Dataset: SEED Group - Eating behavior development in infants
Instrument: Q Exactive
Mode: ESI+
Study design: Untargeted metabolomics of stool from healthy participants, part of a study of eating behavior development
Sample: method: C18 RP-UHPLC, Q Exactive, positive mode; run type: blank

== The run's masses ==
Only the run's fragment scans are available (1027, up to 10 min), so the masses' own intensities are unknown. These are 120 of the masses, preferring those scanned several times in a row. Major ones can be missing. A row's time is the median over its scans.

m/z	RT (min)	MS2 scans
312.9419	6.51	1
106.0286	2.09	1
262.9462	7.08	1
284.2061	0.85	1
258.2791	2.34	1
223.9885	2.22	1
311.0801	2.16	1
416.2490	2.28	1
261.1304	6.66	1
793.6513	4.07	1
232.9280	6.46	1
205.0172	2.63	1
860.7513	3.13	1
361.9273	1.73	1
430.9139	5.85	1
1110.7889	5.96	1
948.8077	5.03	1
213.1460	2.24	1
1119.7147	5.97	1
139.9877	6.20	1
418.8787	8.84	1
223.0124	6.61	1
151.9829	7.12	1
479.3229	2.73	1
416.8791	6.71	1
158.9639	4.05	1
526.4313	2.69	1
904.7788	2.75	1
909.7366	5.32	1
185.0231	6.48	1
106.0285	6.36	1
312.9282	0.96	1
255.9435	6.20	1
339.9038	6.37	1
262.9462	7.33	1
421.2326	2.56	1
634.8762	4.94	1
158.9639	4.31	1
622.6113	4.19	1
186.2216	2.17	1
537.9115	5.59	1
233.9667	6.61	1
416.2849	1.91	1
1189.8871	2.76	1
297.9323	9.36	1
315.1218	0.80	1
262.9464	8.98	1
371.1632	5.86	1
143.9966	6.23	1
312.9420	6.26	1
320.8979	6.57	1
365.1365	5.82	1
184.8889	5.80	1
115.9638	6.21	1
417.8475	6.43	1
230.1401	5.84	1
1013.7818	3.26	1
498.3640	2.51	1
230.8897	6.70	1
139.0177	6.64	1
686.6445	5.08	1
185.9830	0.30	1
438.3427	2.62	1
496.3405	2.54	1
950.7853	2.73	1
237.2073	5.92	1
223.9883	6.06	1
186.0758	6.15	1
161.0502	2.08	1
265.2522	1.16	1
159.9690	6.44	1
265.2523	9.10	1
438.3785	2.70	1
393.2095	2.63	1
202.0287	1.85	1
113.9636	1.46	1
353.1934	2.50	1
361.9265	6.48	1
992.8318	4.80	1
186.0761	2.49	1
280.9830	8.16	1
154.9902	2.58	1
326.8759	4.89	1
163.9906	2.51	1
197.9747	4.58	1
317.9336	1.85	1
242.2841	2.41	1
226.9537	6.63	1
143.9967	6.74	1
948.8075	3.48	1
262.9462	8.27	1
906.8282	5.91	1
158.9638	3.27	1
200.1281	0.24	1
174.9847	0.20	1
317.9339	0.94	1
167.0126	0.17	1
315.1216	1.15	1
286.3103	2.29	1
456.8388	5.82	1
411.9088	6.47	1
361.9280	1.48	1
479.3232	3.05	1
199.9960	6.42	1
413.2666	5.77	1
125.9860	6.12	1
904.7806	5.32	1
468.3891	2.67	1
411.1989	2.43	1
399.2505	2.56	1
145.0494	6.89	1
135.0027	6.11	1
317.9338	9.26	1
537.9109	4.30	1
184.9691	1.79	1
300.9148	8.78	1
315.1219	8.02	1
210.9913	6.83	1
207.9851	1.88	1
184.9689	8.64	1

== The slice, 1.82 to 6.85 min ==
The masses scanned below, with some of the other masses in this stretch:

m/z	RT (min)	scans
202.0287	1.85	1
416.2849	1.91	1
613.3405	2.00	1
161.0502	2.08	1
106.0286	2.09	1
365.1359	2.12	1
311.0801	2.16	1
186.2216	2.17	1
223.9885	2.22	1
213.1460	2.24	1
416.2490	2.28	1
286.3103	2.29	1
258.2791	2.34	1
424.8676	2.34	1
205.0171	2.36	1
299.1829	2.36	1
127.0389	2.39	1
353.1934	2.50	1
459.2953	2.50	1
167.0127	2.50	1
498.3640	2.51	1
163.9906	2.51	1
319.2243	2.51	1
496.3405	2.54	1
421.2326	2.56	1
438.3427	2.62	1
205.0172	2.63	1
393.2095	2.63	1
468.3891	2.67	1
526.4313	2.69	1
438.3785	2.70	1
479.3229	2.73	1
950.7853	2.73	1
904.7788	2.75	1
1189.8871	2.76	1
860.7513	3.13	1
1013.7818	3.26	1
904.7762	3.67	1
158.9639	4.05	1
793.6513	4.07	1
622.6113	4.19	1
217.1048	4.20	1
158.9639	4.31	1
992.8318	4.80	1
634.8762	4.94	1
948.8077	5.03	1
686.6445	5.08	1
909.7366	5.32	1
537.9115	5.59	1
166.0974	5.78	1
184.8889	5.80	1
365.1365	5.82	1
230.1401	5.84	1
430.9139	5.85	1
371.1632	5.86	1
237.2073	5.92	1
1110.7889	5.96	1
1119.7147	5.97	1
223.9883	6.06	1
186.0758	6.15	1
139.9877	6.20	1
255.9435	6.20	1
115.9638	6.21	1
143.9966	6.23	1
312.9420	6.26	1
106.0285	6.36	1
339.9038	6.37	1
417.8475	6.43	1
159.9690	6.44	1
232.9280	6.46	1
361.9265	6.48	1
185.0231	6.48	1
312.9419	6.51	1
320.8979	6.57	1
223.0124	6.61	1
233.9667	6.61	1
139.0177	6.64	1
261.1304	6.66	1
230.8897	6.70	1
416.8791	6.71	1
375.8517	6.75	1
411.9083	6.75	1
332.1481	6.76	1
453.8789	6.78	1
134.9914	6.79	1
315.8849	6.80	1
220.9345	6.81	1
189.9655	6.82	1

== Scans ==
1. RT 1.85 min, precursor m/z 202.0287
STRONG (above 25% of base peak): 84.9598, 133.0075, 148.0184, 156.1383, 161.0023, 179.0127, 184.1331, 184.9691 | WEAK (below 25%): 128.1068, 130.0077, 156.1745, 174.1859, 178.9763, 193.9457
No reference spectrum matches. No formula scored well.

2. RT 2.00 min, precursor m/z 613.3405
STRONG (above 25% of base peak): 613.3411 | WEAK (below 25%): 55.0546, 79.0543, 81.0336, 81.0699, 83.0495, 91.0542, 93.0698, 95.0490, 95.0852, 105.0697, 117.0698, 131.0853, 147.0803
C26H54O14, seen as [M+Na]+; assigned to HO-PEG13-OH, OCCOCCOCCOCCOCCOCCOCCOCCOCCOCCOCCOCCOCCO. Class: Organooxygen compounds. This ion alone may not settle the call.
Fragment ions: 613.3411 = C26H54NaO14+ (precursor); 147.0803 = C10H11O+; 131.0853 = C10H11+; 117.0698 = C9H9+; 105.0697 = C8H9+; 95.0852 = C7H11+; 95.0490 = C6H7O+; 93.0698 = C7H9+; 91.0542 = C7H7+; 83.0495 = C5H7O+; 81.0699 = C6H9+; 81.0336 = C5H5O+; 79.0543 = C6H7+; 55.0546 = C4H7+

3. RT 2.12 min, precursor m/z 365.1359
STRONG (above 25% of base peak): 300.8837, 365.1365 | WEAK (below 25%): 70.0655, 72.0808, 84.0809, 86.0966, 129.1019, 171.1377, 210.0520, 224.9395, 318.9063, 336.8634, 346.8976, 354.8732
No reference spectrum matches. No formula scored well.

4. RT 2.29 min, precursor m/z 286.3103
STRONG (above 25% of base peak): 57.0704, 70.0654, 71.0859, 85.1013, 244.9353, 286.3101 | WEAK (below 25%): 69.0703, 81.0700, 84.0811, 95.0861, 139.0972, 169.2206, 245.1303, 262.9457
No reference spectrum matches. No formula scored well.

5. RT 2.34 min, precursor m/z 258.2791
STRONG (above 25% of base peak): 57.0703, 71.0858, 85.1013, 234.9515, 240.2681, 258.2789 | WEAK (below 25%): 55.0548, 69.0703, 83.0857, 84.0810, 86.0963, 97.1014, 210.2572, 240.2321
Composition C16H36NO+; not identified further.
Possible structures for C16H35NO [M+H]+ (probability): 3-(aminomethyl)-2-methyltetradecan-4-ol, CCCCCCCCCCC(O)C(CN)C(C)C (14%); 1-aminohexadecan-2-ol, CCCCCCCCCCCCCCC(O)CN (5%); none of these (81%)
Fragment ions: 258.2789 = C16H36NO+ (precursor); 240.2681 = C16H34N+ loss of H2O; 97.1014 = C7H13+; 86.0963 = C5H12N+; 85.1013 = C6H13+; 84.0810 = C5H10N+; 83.0857 = C6H11+; 71.0858 = C5H11+; 69.0703 = C5H9+; 57.0703 = C4H9+; 55.0548 = C4H7+

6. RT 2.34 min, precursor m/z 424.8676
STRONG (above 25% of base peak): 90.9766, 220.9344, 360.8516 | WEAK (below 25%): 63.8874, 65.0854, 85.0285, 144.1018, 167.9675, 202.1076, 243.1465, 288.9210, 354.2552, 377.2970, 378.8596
Reads as inorganic or metal-containing ion.

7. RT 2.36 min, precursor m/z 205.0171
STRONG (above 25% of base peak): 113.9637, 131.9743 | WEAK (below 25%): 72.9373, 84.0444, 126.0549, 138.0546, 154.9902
Reads as inorganic or metal-containing ion.

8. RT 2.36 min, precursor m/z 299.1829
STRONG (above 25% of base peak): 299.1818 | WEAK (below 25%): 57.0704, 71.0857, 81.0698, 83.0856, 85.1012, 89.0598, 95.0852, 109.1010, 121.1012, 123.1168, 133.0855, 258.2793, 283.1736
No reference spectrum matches. No formula scored well.

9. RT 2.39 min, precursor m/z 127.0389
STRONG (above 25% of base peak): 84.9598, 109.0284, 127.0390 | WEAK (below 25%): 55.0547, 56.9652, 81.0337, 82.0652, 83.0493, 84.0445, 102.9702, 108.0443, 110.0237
Composition C6H7O3+; not identified further.
Fragment ions: 127.0390 = C6H7O3+ (precursor); 109.0284 = C6H5O2+ loss of H2O; 83.0493 = C5H7O+ loss of CO2; 81.0337 = C5H5O+ loss of CH2O2; 55.0547 = C4H7+ loss of C2O3

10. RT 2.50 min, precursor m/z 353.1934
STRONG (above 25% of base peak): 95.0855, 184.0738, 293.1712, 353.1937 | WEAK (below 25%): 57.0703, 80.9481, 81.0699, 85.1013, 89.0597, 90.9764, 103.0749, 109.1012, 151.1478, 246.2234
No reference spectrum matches. Ranked ion formulas (unconfirmed): C17H30NaO6+ 0.18.

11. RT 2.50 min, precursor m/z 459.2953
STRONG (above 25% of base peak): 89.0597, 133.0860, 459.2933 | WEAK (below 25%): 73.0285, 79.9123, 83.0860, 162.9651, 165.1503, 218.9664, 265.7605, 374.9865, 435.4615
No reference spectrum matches. Ranked ion formulas (unconfirmed): C24H43O8+ 0.36.

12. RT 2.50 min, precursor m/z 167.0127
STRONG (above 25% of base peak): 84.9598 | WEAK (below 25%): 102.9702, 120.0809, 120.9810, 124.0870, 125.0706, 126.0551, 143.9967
Likely calcium adduct ion: CaC5H7N2O2+. A better scan would help confirm this.

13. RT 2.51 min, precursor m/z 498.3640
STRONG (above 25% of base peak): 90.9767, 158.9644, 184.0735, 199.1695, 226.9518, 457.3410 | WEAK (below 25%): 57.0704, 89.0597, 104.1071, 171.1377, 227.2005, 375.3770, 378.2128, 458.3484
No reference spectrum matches. No formula scored well.

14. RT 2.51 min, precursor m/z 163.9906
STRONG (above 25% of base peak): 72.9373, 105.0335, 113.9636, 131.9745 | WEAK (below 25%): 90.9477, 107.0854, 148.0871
Reads as inorganic or metal-containing ion.

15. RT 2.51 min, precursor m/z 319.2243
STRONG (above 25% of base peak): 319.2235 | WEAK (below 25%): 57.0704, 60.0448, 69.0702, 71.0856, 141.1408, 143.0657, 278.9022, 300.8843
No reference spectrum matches. No formula scored well.

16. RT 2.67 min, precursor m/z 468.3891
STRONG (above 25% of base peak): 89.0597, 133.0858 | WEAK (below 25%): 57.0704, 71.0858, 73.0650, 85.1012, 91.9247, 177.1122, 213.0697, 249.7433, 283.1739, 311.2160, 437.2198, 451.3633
[M+NH4]+ of C24H50O7; a weak lead is Hexaethylene glycol monododecyl ether, CCCCCCCCCCCCOCCOCCOCCOCCOCCOCCO or something close to it.
Fragment ions: 451.3633 = C24H51O7+ loss of NH3; 283.1739 = C12H27O7+; 85.1012 = C6H13+; 73.0650 = C4H9O+; 71.0858 = C5H11+; 57.0704 = C4H9+

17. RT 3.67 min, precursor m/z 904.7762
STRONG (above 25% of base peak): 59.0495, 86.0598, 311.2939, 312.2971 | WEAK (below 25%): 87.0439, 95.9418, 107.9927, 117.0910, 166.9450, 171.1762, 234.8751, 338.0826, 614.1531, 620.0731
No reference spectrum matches. No formula scored well.

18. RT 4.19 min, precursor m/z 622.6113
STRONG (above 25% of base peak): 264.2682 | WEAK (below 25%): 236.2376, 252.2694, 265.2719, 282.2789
[M+H]+ of Cer 18:1;O2/22:0, C40H79NO3 (rule-based lipid annotation).
Fragment ions: 282.2789 = C18H36NO+; 264.2682 = C18H34N+; 252.2694 = C17H34N+; 236.2376 = C16H30N+

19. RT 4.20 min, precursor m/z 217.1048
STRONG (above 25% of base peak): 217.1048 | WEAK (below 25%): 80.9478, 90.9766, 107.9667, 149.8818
Reads as inorganic or metal-containing ion.

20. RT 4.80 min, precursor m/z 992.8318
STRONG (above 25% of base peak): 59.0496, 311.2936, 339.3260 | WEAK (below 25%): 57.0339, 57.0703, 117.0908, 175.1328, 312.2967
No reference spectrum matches. No formula scored well.

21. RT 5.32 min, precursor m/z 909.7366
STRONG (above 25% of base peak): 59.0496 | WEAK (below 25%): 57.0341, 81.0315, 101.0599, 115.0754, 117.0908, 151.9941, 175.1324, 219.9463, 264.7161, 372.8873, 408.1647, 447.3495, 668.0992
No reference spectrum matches. No formula scored well.

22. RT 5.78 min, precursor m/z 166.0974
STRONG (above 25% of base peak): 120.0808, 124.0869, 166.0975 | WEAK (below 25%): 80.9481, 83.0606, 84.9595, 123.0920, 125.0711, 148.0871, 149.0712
Likely formula C8H11N3O ([M+H]+, ion C8H12N3O+).
Fragment ions: 166.0975 = C8H12N3O+ (precursor); 149.0712 = C8H9N2O+ loss of NH3; 148.0871 = C8H10N3+ loss of H2O; 125.0711 = C6H9N2O+ loss of C2H3N; 124.0869 = C6H10N3+ loss of C2H2O; 123.0920 = C7H11N2+ loss of HNCO; 83.0606 = C4H7N2+ loss of C4H5NO

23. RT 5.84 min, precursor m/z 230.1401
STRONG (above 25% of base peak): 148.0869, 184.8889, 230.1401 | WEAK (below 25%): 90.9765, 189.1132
Likely formula C12H15N5 ([M+H]+, ion C12H16N5+).
Fragment ions: 230.1401 = C12H16N5+ (precursor); 189.1132 = C10H13N4+ loss of C2H3N; 148.0869 = C8H10N3+ loss of C4H6N2

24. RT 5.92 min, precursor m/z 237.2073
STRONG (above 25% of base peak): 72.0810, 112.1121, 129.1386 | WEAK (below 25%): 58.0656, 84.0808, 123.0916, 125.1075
Likely formula C13H24N4 ([M+H]+, ion C13H25N4+).
Fragment ions: 129.1386 = C7H17N2+; 125.1075 = C7H13N2+; 123.0916 = C7H11N2+; 112.1121 = C7H14N+; 84.0808 = C5H10N+; 72.0810 = C4H10N+; 58.0656 = C3H8N+

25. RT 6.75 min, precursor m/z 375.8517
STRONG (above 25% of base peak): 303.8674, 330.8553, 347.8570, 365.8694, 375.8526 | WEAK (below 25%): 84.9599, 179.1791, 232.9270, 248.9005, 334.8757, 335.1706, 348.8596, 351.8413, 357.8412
Tentative composition C8H4BrKNO7S+.
Fragment ions: 375.8526 = C8H4BrKNO7S+ (precursor); 347.8570 = C7H4BrKNO6S+ loss of CO; 330.8553 = C7H3BrKNO5S+•; 303.8674 = C6H4BrKNO4S+ loss of C2O3

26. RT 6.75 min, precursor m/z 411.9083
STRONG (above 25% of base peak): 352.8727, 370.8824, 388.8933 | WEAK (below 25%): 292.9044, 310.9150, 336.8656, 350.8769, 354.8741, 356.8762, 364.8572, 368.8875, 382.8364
Reads as inorganic or metal-containing ion.

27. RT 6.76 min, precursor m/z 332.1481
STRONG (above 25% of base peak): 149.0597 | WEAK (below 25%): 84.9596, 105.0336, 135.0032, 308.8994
Likely Diethylene glycol dibenzoate, O=C(OCCOCCOC(=O)c1ccccc1)c1ccccc1 or a close isomer (C18H18O5, [M+NH4]+). Class: Benzene and substituted derivatives.
Possible structures for C18H18O5 [M+NH4]+ (probability): Diethylene glycol dibenzoate, O=C(OCCOCCOC(=O)c1ccccc1)c1ccccc1 (39%); none of these (61%)
Fragment ions: 149.0597 = C9H9O2+; 105.0336 = C7H5O+

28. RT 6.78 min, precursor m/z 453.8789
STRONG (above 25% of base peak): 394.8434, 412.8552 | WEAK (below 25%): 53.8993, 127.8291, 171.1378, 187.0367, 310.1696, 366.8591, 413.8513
Reads as inorganic or metal-containing ion.

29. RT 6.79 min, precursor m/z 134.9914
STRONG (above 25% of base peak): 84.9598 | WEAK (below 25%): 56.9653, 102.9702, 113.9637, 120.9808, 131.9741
Reads as inorganic or metal-containing ion.

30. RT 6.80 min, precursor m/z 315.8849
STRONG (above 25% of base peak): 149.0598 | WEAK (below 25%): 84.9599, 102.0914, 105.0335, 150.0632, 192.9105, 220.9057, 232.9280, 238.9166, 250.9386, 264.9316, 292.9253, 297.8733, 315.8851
Reads as inorganic or metal-containing ion.

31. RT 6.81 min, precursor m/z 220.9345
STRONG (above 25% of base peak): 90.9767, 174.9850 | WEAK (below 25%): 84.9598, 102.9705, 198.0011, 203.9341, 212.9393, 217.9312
Reads as inorganic or metal-containing ion.

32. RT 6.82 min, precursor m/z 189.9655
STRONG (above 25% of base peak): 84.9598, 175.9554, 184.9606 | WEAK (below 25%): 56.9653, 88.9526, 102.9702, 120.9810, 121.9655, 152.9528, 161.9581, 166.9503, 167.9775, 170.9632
Reads as inorganic or metal-containing ion.

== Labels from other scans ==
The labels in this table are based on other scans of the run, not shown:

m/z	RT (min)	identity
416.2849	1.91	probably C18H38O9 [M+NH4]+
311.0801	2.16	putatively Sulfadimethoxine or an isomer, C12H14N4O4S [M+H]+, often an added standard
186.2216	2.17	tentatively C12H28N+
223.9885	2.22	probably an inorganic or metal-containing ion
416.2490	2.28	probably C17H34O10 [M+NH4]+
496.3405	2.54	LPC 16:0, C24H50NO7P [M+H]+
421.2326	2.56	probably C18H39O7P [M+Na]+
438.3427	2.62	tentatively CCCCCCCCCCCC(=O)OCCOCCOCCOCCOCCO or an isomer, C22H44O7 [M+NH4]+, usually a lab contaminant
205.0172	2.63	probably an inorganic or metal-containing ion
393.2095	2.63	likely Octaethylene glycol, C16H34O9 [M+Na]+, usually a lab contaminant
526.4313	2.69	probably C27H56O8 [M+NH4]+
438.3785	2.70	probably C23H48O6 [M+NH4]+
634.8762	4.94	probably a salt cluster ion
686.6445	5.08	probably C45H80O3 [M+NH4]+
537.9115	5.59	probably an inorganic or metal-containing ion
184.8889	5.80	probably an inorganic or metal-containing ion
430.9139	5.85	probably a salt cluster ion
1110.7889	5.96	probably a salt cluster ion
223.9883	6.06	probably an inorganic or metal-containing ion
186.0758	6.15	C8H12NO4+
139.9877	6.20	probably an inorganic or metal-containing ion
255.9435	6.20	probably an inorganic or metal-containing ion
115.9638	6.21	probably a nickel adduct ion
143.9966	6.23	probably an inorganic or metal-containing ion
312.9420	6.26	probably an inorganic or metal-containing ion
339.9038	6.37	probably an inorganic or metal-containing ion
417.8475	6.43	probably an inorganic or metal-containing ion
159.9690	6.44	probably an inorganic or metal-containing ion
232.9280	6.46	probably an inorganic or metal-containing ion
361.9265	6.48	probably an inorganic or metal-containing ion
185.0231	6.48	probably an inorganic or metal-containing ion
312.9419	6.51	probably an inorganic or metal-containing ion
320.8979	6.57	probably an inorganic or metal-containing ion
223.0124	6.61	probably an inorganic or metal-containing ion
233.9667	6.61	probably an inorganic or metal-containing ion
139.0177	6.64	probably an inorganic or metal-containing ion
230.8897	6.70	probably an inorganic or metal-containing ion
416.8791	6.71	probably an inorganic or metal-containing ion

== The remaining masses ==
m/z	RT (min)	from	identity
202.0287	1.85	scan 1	unlabelled
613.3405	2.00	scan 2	likely HO-PEG13-OH, C26H54O14 [M+Na]+, usually a lab contaminant
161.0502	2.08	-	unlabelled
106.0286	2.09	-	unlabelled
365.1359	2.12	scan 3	unlabelled
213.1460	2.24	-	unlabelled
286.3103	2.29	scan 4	unlabelled
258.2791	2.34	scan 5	C16H36NO+
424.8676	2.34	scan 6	probably an inorganic or metal-containing ion
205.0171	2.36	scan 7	probably an inorganic or metal-containing ion
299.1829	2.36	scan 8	unlabelled
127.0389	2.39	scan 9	C6H7O3+
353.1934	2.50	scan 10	unlabelled
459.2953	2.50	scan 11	unlabelled
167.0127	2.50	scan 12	probably a calcium adduct ion
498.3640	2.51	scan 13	unlabelled
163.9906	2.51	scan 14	probably an inorganic or metal-containing ion
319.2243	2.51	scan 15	unlabelled
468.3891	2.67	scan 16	tentatively Hexaethylene glycol monododecyl ether or an isomer, C24H50O7 [M+NH4]+, usually a lab contaminant
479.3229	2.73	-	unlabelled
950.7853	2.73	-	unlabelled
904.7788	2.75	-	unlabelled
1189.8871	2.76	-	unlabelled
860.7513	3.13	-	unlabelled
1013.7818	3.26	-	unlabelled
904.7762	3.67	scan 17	unlabelled
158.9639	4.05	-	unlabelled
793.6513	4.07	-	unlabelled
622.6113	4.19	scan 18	Cer 18:1;O2/22:0, C40H79NO3 [M+H]+
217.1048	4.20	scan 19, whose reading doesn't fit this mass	unlabelled
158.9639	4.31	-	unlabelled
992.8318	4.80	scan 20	unlabelled
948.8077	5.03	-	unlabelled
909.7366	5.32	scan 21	unlabelled
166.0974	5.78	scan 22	probably C8H11N3O [M+H]+
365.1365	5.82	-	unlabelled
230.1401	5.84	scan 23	probably C12H15N5 [M+H]+
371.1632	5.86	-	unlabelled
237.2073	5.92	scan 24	probably C13H24N4 [M+H]+
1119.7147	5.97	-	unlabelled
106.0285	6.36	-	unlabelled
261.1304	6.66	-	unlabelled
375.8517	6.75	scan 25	tentatively C8H4BrKNO7S+
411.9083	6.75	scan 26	probably an inorganic or metal-containing ion
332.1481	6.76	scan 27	likely Diethylene glycol dibenzoate or an isomer, C18H18O5 [M+NH4]+, usually a lab contaminant
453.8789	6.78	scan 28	probably an inorganic or metal-containing ion
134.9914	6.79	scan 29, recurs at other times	probably an inorganic or metal-containing ion (perhaps background, or a peak's tail)
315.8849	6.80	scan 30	probably an inorganic or metal-containing ion
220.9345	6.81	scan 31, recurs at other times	probably an inorganic or metal-containing ion (perhaps background, or a peak's tail)
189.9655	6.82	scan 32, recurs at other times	probably an inorganic or metal-containing ion (perhaps background, or a peak's tail)